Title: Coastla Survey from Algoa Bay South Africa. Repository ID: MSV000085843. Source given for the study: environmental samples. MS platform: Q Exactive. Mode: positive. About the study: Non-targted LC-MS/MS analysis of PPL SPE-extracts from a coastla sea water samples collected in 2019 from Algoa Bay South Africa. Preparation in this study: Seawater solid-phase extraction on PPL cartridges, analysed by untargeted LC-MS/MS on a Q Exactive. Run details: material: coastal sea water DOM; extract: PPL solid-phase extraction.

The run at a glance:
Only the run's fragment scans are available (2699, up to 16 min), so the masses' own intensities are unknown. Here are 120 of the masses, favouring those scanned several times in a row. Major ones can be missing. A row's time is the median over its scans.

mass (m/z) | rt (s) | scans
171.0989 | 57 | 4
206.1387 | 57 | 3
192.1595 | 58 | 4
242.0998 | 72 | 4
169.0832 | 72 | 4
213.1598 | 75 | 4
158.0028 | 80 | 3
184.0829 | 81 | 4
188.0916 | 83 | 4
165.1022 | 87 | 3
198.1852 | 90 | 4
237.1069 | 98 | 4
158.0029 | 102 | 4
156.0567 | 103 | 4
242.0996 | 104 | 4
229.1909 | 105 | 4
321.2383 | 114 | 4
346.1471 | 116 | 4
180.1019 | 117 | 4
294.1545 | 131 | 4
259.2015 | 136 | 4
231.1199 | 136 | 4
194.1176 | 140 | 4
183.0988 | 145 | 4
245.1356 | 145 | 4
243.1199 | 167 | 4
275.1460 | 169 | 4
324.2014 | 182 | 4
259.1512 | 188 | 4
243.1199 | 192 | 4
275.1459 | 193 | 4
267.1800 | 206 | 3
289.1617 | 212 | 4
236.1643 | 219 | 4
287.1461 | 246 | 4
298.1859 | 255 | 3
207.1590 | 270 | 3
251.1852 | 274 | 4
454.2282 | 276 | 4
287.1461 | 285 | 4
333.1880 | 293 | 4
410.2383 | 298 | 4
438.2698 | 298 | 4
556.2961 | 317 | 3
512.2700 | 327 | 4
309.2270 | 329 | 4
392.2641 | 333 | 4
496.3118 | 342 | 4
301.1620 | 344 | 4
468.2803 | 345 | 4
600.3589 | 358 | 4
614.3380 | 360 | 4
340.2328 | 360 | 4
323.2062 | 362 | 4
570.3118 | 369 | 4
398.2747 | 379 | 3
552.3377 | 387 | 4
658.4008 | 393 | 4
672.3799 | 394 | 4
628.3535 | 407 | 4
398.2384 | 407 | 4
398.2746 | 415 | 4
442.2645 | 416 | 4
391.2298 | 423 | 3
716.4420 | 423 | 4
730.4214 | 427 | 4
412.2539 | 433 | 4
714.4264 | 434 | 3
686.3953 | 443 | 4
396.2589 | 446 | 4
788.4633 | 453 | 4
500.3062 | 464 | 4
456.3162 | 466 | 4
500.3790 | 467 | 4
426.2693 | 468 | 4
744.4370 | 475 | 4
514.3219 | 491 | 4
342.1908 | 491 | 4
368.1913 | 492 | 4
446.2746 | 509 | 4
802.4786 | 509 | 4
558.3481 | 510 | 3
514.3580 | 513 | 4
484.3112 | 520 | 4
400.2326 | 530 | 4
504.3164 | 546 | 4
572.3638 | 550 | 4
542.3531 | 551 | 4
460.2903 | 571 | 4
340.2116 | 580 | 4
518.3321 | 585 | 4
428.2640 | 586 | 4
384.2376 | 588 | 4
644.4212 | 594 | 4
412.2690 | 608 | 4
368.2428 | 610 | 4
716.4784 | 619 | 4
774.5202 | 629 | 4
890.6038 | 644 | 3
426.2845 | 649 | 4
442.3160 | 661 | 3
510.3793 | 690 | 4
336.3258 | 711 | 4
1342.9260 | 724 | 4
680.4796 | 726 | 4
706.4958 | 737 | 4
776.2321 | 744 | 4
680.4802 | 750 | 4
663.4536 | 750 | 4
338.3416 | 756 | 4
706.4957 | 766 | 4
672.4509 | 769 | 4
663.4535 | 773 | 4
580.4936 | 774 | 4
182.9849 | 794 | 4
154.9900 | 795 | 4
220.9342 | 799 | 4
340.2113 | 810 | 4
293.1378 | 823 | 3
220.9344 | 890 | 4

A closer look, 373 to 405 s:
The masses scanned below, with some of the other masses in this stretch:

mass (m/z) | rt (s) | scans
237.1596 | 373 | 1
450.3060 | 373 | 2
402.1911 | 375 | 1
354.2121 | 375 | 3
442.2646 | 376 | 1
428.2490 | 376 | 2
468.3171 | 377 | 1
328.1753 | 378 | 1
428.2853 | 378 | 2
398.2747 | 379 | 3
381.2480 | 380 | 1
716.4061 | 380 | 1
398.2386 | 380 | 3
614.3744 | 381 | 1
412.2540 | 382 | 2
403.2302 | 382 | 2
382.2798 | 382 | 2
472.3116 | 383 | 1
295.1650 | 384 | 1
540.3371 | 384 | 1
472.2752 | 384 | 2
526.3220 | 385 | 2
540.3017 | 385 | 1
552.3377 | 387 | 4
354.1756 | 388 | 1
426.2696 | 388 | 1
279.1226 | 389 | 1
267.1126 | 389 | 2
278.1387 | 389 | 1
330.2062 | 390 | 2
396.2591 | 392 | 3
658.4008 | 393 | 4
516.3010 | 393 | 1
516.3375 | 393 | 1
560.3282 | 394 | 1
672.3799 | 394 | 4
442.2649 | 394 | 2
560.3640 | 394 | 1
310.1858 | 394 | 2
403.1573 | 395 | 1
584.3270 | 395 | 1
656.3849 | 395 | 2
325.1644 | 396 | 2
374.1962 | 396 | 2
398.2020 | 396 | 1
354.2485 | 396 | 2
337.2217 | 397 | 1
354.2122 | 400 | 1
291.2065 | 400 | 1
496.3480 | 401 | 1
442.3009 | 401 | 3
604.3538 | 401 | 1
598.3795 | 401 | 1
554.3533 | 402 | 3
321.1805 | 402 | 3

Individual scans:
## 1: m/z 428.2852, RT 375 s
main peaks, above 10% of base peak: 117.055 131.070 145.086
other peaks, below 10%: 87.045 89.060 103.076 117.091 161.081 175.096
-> C19H42NO9+; most likely C19H38O9 as [M+NH4]+. No structure assigned. Estimated probability 0.85.
Candidates for C19H38O9 [M+NH4]+, with the chance of each: COC(=O)CCOCCOCCOCCOCCOCCOCCOC(C)C: 0.18 | CCOCCOCCOCCOCCOCCOCCOCCC(=O)OCC: 0.14 | something else: 0.68
Peak formulas, by exact mass: 87.045 C4H7O2+ | 89.060 C4H9O2+ | 103.076 C5H11O2+ | 117.055 C5H9O3+ | 117.091 C6H13O2+ | 131.070 C6H11O3+ | 145.086 C7H13O3+ | 161.081 C7H13O4+ | 175.096 C8H15O4+

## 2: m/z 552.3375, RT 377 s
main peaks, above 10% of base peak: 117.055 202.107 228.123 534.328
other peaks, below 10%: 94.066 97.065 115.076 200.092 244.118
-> C26H50NO11+; most likely C26H49NO11 as [M+H]+. No structure assigned. Estimated probability 0.93.
Peak formulas, by exact mass: 94.066 C6H8N+ | 97.065 C6H9O+ | 115.076 C6H11O2+ | 117.055 C5H9O3+ | 200.092 C9H14NO4+ | 202.107 C9H16NO4+ | 228.123 C11H18NO4+ | 244.118 C11H18NO5+ | 534.328 C26H48NO10+ (loss of H2O)

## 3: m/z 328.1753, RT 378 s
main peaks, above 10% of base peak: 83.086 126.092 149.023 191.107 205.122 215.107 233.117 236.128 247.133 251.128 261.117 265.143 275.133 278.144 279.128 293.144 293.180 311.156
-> Ion formula C16H26NO6+; adduct and structure open. Estimated probability 1.00.
Peak formulas, by exact mass: 83.086 C6H11+ | 149.023 C8H5O3+ | 191.107 C12H15O2+ | 205.122 C13H17O2+ | 215.107 C14H15O2+ | 233.117 C14H17O3+ | 236.128 C13H18NO3+ (loss of C3H8O3) | 247.133 C15H19O3+ | 251.128 C14H19O4+ (loss of C2H7NO2) | 265.143 C15H21O4+ (loss of CH5NO2)

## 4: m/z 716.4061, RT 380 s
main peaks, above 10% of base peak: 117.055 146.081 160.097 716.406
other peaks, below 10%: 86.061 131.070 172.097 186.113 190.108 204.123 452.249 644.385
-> Level 4: C32H62NO16+.
Peak formulas, by exact mass: 86.061 C4H8NO+ | 117.055 C5H9O3+ | 131.070 C6H11O3+ | 146.081 C6H12NO3+ | 160.097 C7H14NO3+ | 172.097 C8H14NO3+ | 186.113 C9H16NO3+ | 190.108 C8H16NO4+ | 204.123 C9H18NO4+ | 452.249 C20H38NO10+ | 644.385 C29H58NO14+ (loss of C3H4O2) | 716.406 precursor

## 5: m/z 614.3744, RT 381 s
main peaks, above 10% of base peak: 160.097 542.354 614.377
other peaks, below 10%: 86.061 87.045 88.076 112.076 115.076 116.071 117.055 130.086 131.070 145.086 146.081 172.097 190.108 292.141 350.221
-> The ion is best explained as C28H56NO13+.
Peak formulas, by exact mass: 86.061 C4H8NO+ | 87.045 C4H7O2+ | 88.076 C4H10NO+ | 112.076 C6H10NO+ | 115.076 C6H11O2+ | 116.071 C5H10NO2+ | 117.055 C5H9O3+ | 130.086 C6H12NO2+ | 131.070 C6H11O3+ | 145.086 C7H13O3+ | 146.081 C6H12NO3+ | 160.097 C7H14NO3+ | 172.097 C8H14NO3+ | 190.108 C8H16NO4+ | 542.354 C25H52NO11+ (loss of C3H4O2) | 614.377 precursor

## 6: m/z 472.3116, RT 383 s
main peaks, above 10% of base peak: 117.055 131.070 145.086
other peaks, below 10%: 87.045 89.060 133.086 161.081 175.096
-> C21H46NO10+; most likely C21H42O10 as [M+NH4]+. No structure assigned. Estimated probability 0.98.
Candidates for C21H42O10 [M+NH4]+, with the chance of each: COC(=O)CCOCCOCCOCCOCCOCCOCCOCCOC(C)C: 0.25 | CCOCCOCCOCCOCCOCCOCCOCCOCCC(=O)OCC: 0.12 | CCCOCCOCCOCCOCCOCCOCCOCCOCCC(=O)OC: 0.03 | something else: 0.60
Peak formulas, by exact mass: 87.045 C4H7O2+ | 89.060 C4H9O2+ | 117.055 C5H9O3+ | 131.070 C6H11O3+ | 133.086 C6H13O3+ | 145.086 C7H13O3+ | 161.081 C7H13O4+ | 175.096 C8H15O4+

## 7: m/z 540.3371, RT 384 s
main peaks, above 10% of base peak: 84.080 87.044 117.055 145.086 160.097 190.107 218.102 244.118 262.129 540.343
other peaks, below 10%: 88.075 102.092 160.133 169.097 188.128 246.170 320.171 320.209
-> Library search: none. Tentative formulas, best first: C25H50NO11+, score 0.62. Assuming C25H50NO11+: fragment formulas: 320.171 C14H26NO7+, 262.129 C11H20NO6+, 246.170 C12H24NO4+, 244.118 C11H18NO5+, 218.102 C9H16NO5+, 190.107 C8H16NO4+, 188.128 C9H18NO3+, 160.133 C8H18NO2+, 160.097 C7H14NO3+, 145.086 C7H13O3+, 117.055 C5H9O3+, 87.044 C4H7O2+.

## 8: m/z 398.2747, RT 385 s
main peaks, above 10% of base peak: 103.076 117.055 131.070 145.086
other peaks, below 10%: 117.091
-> C18H40NO8+; most likely C18H36O8 as [M+NH4]+. No structure assigned. Estimated probability 0.98.
Peak formulas, by exact mass: 103.076 C5H11O2+ | 117.055 C5H9O3+ | 117.091 C6H13O2+ | 131.070 C6H11O3+ | 145.086 C7H13O3+

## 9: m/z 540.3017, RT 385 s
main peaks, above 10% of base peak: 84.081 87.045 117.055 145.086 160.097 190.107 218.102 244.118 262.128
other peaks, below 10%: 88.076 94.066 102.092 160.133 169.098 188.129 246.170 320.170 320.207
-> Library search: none. Tentative formulas, best first: C24H46NO12+, score 0.82. Assuming C24H46NO12+: fragments: 320.207 C15H30NO6+, 320.170 C14H26NO7+, 262.128 C11H20NO6+, 246.170 C12H24NO4+, 244.118 C11H18NO5+, 218.102 C9H16NO5+, 190.107 C8H16NO4+, 188.129 C9H18NO3+, 160.133 C8H18NO2+, 160.097 C7H14NO3+, 145.086 C7H13O3+, 117.055 C5H9O3+, 87.045 C4H7O2+.

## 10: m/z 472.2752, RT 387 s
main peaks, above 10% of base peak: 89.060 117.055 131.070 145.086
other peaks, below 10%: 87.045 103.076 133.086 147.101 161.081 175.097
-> C20H42NO11+; most likely C20H38O11 as [M+NH4]+. No structure assigned. Estimated probability 0.98.
Candidates for C20H38O11 [M+NH4]+, with the chance of each: CCOC(=O)CCOCCOCCOCCOCCOCCOCCOCC(=O)OC: 0.17 | COC(=O)CCOCCOCCOCCOCCOCCOCCOCCC(=O)OC: 0.16 | CCOC(=O)COCCOCCOCCOCCOCCOCCOCC(=O)OCC: 0.09 | something else: 0.58
Peak formulas, by exact mass: 87.045 C4H7O2+ | 89.060 C4H9O2+ | 103.076 C5H11O2+ | 117.055 C5H9O3+ | 131.070 C6H11O3+ | 133.086 C6H13O3+ | 145.086 C7H13O3+ | 147.101 C7H15O3+ | 161.081 C7H13O4+ | 175.097 C8H15O4+

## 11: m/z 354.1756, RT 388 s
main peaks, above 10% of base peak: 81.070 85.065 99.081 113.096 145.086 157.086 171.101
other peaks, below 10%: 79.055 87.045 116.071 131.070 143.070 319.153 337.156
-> C14H28NO9+; most likely C14H24O9 as [M+NH4]+. No structure assigned. Estimated probability 0.87.
Peak formulas, by exact mass: 79.055 C6H7+ | 81.070 C6H9+ | 85.065 C5H9O+ | 87.045 C4H7O2+ | 99.081 C6H11O+ | 113.096 C7H13O+ | 131.070 C6H11O3+ | 143.070 C7H11O3+ | 145.086 C7H13O3+ | 157.086 C8H13O3+ | 171.101 C9H15O3+

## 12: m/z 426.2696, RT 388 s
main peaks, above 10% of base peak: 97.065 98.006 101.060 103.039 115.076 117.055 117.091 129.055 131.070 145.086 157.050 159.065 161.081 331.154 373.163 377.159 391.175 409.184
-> Best ion formula, uncertain: C19H40NO9+. Estimated probability 0.56.
Peak formulas, by exact mass: 97.065 C6H9O+ | 101.060 C5H9O2+ | 103.039 C4H7O3+ | 115.076 C6H11O2+ | 117.055 C5H9O3+ | 117.091 C6H13O2+ | 129.055 C6H9O3+ | 131.070 C6H11O3+ | 145.086 C7H13O3+ | 157.050 C7H9O4+ | 159.065 C7H11O4+ | 161.081 C7H13O4+

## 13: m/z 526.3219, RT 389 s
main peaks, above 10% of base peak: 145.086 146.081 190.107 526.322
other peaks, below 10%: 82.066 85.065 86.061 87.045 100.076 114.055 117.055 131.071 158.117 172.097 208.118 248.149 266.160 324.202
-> C24H48NO11+; most likely C24H47NO11 as [M+H]+. No structure assigned. Estimated probability 0.87.
Peak formulas, by exact mass: 82.066 C5H8N+ | 85.065 C5H9O+ | 86.061 C4H8NO+ | 87.045 C4H7O2+ | 100.076 C5H10NO+ | 114.055 C5H8NO2+ | 117.055 C5H9O3+ | 131.071 C6H11O3+ | 145.086 C7H13O3+ | 146.081 C6H12NO3+ | 158.117 C8H16NO2+ | 172.097 C8H14NO3+ | 190.107 C8H16NO4+ | 208.118 C8H18NO5+ | 248.149 C11H22NO5+ | 266.160 C11H24NO6+ | 324.202 C14H30NO7+ | 526.322 precursor

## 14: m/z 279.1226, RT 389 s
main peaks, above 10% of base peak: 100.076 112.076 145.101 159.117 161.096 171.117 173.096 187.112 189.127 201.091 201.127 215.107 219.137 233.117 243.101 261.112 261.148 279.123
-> C15H19O5+; most likely C15H18O5 as [M+H]+. No structure assigned. Estimated probability 0.93.
Peak formulas, by exact mass: 145.101 C11H13+ | 159.117 C12H15+ | 161.096 C11H13O+ | 171.117 C13H15+ | 173.096 C12H13O+ | 187.112 C13H15O+ (loss of C2H4O4) | 189.127 C13H17O+ (loss of C2H2O4) | 201.091 C13H13O2+ (loss of C2H6O3) | 201.127 C14H17O+ (loss of CH2O4) | 215.107 C14H15O2+ (loss of CH2O2 + H2O) | 233.117 C14H17O3+ (loss of CH2O2) | 243.101 C15H15O3+ (loss of 2 H2O) | 261.112 C15H17O4+ (loss of H2O) | 279.123 precursor

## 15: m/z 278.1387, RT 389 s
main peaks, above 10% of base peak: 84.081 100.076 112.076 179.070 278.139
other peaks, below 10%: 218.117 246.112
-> C15H20NO4+; most likely C15H19NO4 as [M+H]+. No structure assigned. Estimated probability 0.74.
Peak formulas, by exact mass: 84.081 C5H10N+ | 100.076 C5H10NO+ | 112.076 C6H10NO+ | 179.070 C10H11O3+ (loss of C5H9NO) | 246.112 C14H16NO3+ (loss of CH4O) | 278.139 precursor

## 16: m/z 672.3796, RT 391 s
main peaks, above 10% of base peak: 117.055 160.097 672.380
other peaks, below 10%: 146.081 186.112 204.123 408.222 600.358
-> Best ion formula, uncertain: C30H58NO15+. Estimated probability 0.75.
Peak formulas, by exact mass: 117.055 C5H9O3+ | 146.081 C6H12NO3+ | 160.097 C7H14NO3+ | 186.112 C9H16NO3+ | 204.123 C9H18NO4+ | 672.380 precursor

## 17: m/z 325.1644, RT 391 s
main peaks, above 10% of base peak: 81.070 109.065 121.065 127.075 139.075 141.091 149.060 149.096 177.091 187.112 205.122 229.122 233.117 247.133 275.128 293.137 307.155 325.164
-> C17H25O6+; most likely C17H24O6 as [M+H]+. No structure assigned. Estimated probability 0.86.
Peak formulas, by exact mass: 81.070 C6H9+ | 109.065 C7H9O+ | 121.065 C8H9O+ | 127.075 C7H11O2+ | 139.075 C8H11O2+ | 141.091 C8H13O2+ | 149.060 C9H9O2+ | 149.096 C10H13O+ | 177.091 C11H13O2+ | 187.112 C13H15O+ | 205.122 C13H17O2+ | 229.122 C15H17O2+ | 233.117 C14H17O3+ (loss of C3H8O3) | 247.133 C15H19O3+ (loss of C2H6O3) | 275.128 C16H19O4+ | 307.155 C17H23O5+ (loss of H2O) | 325.164 precursor

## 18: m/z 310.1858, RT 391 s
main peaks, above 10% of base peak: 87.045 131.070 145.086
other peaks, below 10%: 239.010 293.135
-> C13H28NO7+; most likely C13H24O7 as [M+NH4]+. No structure assigned. Estimated probability 0.98.
Peak formulas, by exact mass: 87.045 C4H7O2+ | 131.070 C6H11O3+ | 145.086 C7H13O3+

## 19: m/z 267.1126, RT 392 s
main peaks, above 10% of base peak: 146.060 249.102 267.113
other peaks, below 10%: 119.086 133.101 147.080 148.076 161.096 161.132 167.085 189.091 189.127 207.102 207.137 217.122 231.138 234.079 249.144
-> C16H15N2O2+; most likely C16H14N2O2 as [M+H]+. No structure assigned. Estimated probability 0.85.
Peak formulas, by exact mass: 119.086 C9H11+ | 146.060 C9H8NO+ | 147.080 C10H11O+ | 148.076 C9H10NO+ | 167.085 C13H11+ | 189.091 C12H13O2+ (loss of C4H2N2) | 249.102 C16H13N2O+ (loss of H2O) | 267.113 precursor

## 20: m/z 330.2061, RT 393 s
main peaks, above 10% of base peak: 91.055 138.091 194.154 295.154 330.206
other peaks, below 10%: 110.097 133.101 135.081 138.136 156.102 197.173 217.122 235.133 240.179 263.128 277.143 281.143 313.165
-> Ion formula C20H28NO3+; adduct and structure open. Estimated probability 0.98.
Candidates for C20H28NO3 [M]+, with the chance of each: CCCC[N+]1(C)C2CC(OC(=O)Cc3ccccc3)CC1C1OC12: 0.16 | something else: 0.84
Peak formulas, by exact mass: 91.055 C7H7+ | 110.097 C7H12N+ | 133.101 C10H13+ | 135.081 C9H11O+ | 138.091 C8H12NO+ | 156.102 C8H14NO2+ | 194.154 C12H20NO+ | 217.122 C14H17O2+ | 235.133 C14H19O3+ (loss of C6H9N) | 330.206 precursor

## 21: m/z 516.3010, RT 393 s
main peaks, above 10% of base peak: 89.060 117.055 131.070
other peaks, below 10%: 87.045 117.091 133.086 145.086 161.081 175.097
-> C22H46NO12+; most likely C22H42O12 as [M+NH4]+. No structure assigned. Estimated probability 0.84.
Peak formulas, by exact mass: 87.045 C4H7O2+ | 89.060 C4H9O2+ | 117.055 C5H9O3+ | 117.091 C6H13O2+ | 131.070 C6H11O3+ | 133.086 C6H13O3+ | 145.086 C7H13O3+ | 161.081 C7H13O4+ | 175.097 C8H15O4+

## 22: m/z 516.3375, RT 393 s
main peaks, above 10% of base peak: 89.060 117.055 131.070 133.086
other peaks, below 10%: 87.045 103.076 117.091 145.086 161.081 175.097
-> C23H50NO11+; most likely C23H46O11 as [M+NH4]+. No structure assigned. Estimated probability 0.98.
Peak formulas, by exact mass: 87.045 C4H7O2+ | 89.060 C4H9O2+ | 103.076 C5H11O2+ | 117.055 C5H9O3+ | 117.091 C6H13O2+ | 131.070 C6H11O3+ | 133.086 C6H13O3+ | 145.086 C7H13O3+ | 161.081 C7H13O4+ | 175.097 C8H15O4+

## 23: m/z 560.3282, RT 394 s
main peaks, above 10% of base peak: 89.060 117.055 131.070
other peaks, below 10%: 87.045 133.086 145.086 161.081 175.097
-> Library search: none. Formula: undetermined. Fragments with one fitting formula: 161.081 C7H13O4+, 145.086 C7H13O3+, 133.086 C6H13O3+, 131.070 C6H11O3+, 117.055 C5H9O3+, 89.060 C4H9O2+, 87.045 C4H7O2+.

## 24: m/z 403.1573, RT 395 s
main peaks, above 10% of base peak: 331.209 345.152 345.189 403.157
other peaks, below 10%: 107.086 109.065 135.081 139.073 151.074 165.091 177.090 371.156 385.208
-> Ion formula C16H28NaO10+; adduct and structure open. This ion alone may not settle the call.

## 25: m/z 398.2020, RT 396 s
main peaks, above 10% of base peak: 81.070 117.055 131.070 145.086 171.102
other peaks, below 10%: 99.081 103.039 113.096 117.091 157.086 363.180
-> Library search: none. Tentative formulas, best first: C16H32NO10+, score 0.86. If right, neutral C16H28O10, [M+NH4]+. Assuming C16H32NO10+: peaks explained: 171.102 C9H15O3+, 157.086 C8H13O3+, 145.086 C7H13O3+, 131.070 C6H11O3+, 117.091 C6H13O2+, 117.055 C5H9O3+, 113.096 C7H13O+, 103.039 C4H7O3+, 99.081 C6H11O+, 81.070 C6H9+.

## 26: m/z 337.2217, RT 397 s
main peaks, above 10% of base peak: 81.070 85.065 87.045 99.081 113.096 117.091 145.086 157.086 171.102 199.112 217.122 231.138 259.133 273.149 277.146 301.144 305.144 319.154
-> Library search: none. Tentative formulas, best first: C16H33O7+, score 0.66. If right, neutral C16H32O7, [M+H]+. Assuming C16H33O7+: fragments: 171.102 C9H15O3+, 157.086 C8H13O3+, 145.086 C7H13O3+, 117.091 C6H13O2+, 113.096 C7H13O+, 99.081 C6H11O+, 87.045 C4H7O2+, 85.065 C5H9O+, 81.070 C6H9+.

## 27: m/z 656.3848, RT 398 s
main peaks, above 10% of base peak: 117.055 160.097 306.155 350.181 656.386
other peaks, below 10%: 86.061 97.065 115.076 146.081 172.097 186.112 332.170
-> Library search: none. Tentative formulas, best first: C30H58NO14+, score 0.82. Assuming C30H58NO14+: peaks explained: 350.181 C15H28NO8+, 332.170 C15H26NO7+, 306.155 C13H24NO7+, 186.112 C9H16NO3+, 172.097 C8H14NO3+, 160.097 C7H14NO3+, 117.055 C5H9O3+, 115.076 C6H11O2+, 97.065 C6H9O+.

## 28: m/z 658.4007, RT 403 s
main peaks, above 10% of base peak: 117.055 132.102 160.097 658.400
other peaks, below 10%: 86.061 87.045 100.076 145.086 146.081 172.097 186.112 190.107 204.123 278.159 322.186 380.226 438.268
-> Best ion formula, uncertain: C30H60NO14+. Estimated probability 0.75.
Peak formulas, by exact mass: 86.061 C4H8NO+ | 87.045 C4H7O2+ | 100.076 C5H10NO+ | 117.055 C5H9O3+ | 132.102 C6H14NO2+ | 145.086 C7H13O3+ | 146.081 C6H12NO3+ | 160.097 C7H14NO3+ | 172.097 C8H14NO3+ | 186.112 C9H16NO3+ | 190.107 C8H16NO4+ | 204.123 C9H18NO4+ | 278.159 C12H24NO6+ | 322.186 C14H28NO7+ | 658.400 precursor

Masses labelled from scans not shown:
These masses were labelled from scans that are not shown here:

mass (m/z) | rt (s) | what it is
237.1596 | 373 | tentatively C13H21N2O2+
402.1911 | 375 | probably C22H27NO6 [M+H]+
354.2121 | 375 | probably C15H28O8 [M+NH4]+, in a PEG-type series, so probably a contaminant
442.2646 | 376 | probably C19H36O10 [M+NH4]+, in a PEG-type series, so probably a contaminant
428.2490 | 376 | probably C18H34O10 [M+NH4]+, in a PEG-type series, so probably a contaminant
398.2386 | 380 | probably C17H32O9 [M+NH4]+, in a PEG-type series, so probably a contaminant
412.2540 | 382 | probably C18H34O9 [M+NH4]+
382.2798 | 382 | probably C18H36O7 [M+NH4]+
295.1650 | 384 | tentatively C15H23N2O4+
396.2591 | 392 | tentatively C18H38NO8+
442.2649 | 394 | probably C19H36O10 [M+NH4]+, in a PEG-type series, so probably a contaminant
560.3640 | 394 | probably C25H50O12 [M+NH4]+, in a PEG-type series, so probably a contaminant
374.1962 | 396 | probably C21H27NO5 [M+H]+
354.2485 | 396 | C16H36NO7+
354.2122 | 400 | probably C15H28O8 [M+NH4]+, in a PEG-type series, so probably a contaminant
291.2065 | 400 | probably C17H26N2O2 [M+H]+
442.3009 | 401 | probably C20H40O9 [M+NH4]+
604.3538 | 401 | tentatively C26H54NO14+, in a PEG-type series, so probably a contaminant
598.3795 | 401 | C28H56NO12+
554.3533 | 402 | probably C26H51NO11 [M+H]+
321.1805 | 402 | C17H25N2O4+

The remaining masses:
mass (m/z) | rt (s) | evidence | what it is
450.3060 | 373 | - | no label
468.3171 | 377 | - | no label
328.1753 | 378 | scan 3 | C16H26NO6+
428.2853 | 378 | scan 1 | probably C19H38O9 [M+NH4]+, in a PEG-type series, so probably a contaminant
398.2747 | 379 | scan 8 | probably C18H36O8 [M+NH4]+
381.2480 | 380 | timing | probably [M+H]+ of the molecule that gives 398.2747 (C18H36O8)
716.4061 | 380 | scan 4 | C32H62NO16+, in a PEG-type series, so probably a contaminant
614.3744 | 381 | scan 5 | C28H56NO13+
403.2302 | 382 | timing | probably [M+Na]+ of the molecule that gives 398.2747 (C18H36O8)
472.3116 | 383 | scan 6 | probably C21H42O10 [M+NH4]+, in a PEG-type series, so probably a contaminant
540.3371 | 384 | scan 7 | no label
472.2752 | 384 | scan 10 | probably C20H38O11 [M+NH4]+, in a PEG-type series, so probably a contaminant
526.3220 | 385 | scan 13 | probably C24H47NO11 [M+H]+
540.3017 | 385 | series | probably a PEG-type polymer or detergent, in a series with steps of C2H4O
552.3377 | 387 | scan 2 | probably C26H49NO11 [M+H]+
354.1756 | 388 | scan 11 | probably C14H24O9 [M+NH4]+
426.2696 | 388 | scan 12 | tentatively C19H40NO9+
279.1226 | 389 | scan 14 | probably C15H18O5 [M+H]+
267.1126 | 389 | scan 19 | probably C16H14N2O2 [M+H]+
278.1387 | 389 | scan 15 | probably C15H19NO4 [M+H]+
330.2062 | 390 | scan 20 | C20H28NO3+
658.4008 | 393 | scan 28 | tentatively C30H60NO14+
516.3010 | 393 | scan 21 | probably C22H42O12 [M+NH4]+, in a PEG-type series, so probably a contaminant
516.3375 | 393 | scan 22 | probably C23H46O11 [M+NH4]+, in a PEG-type series, so probably a contaminant
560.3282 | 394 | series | probably a PEG-type polymer or detergent, in a series with steps of C2H4O
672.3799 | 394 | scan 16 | tentatively C30H58NO15+, in a PEG-type series, so probably a contaminant
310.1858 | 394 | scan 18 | probably C13H24O7 [M+NH4]+, in a PEG-type series, so probably a contaminant
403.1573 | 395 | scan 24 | probably C16H28NaO10+
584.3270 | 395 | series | probably a PEG-type polymer or detergent, in a series with steps of C2H4O
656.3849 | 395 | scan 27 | no label
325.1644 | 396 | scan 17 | probably C17H24O6 [M+H]+
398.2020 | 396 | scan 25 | no label
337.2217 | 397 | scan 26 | no label
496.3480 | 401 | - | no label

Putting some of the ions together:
- At 379 s, 3 masses probably come from one molecule, C18H36O8: 398.2747 [M+NH4]+, 381.2480 [M+H]+ and 403.2302 [M+Na]+.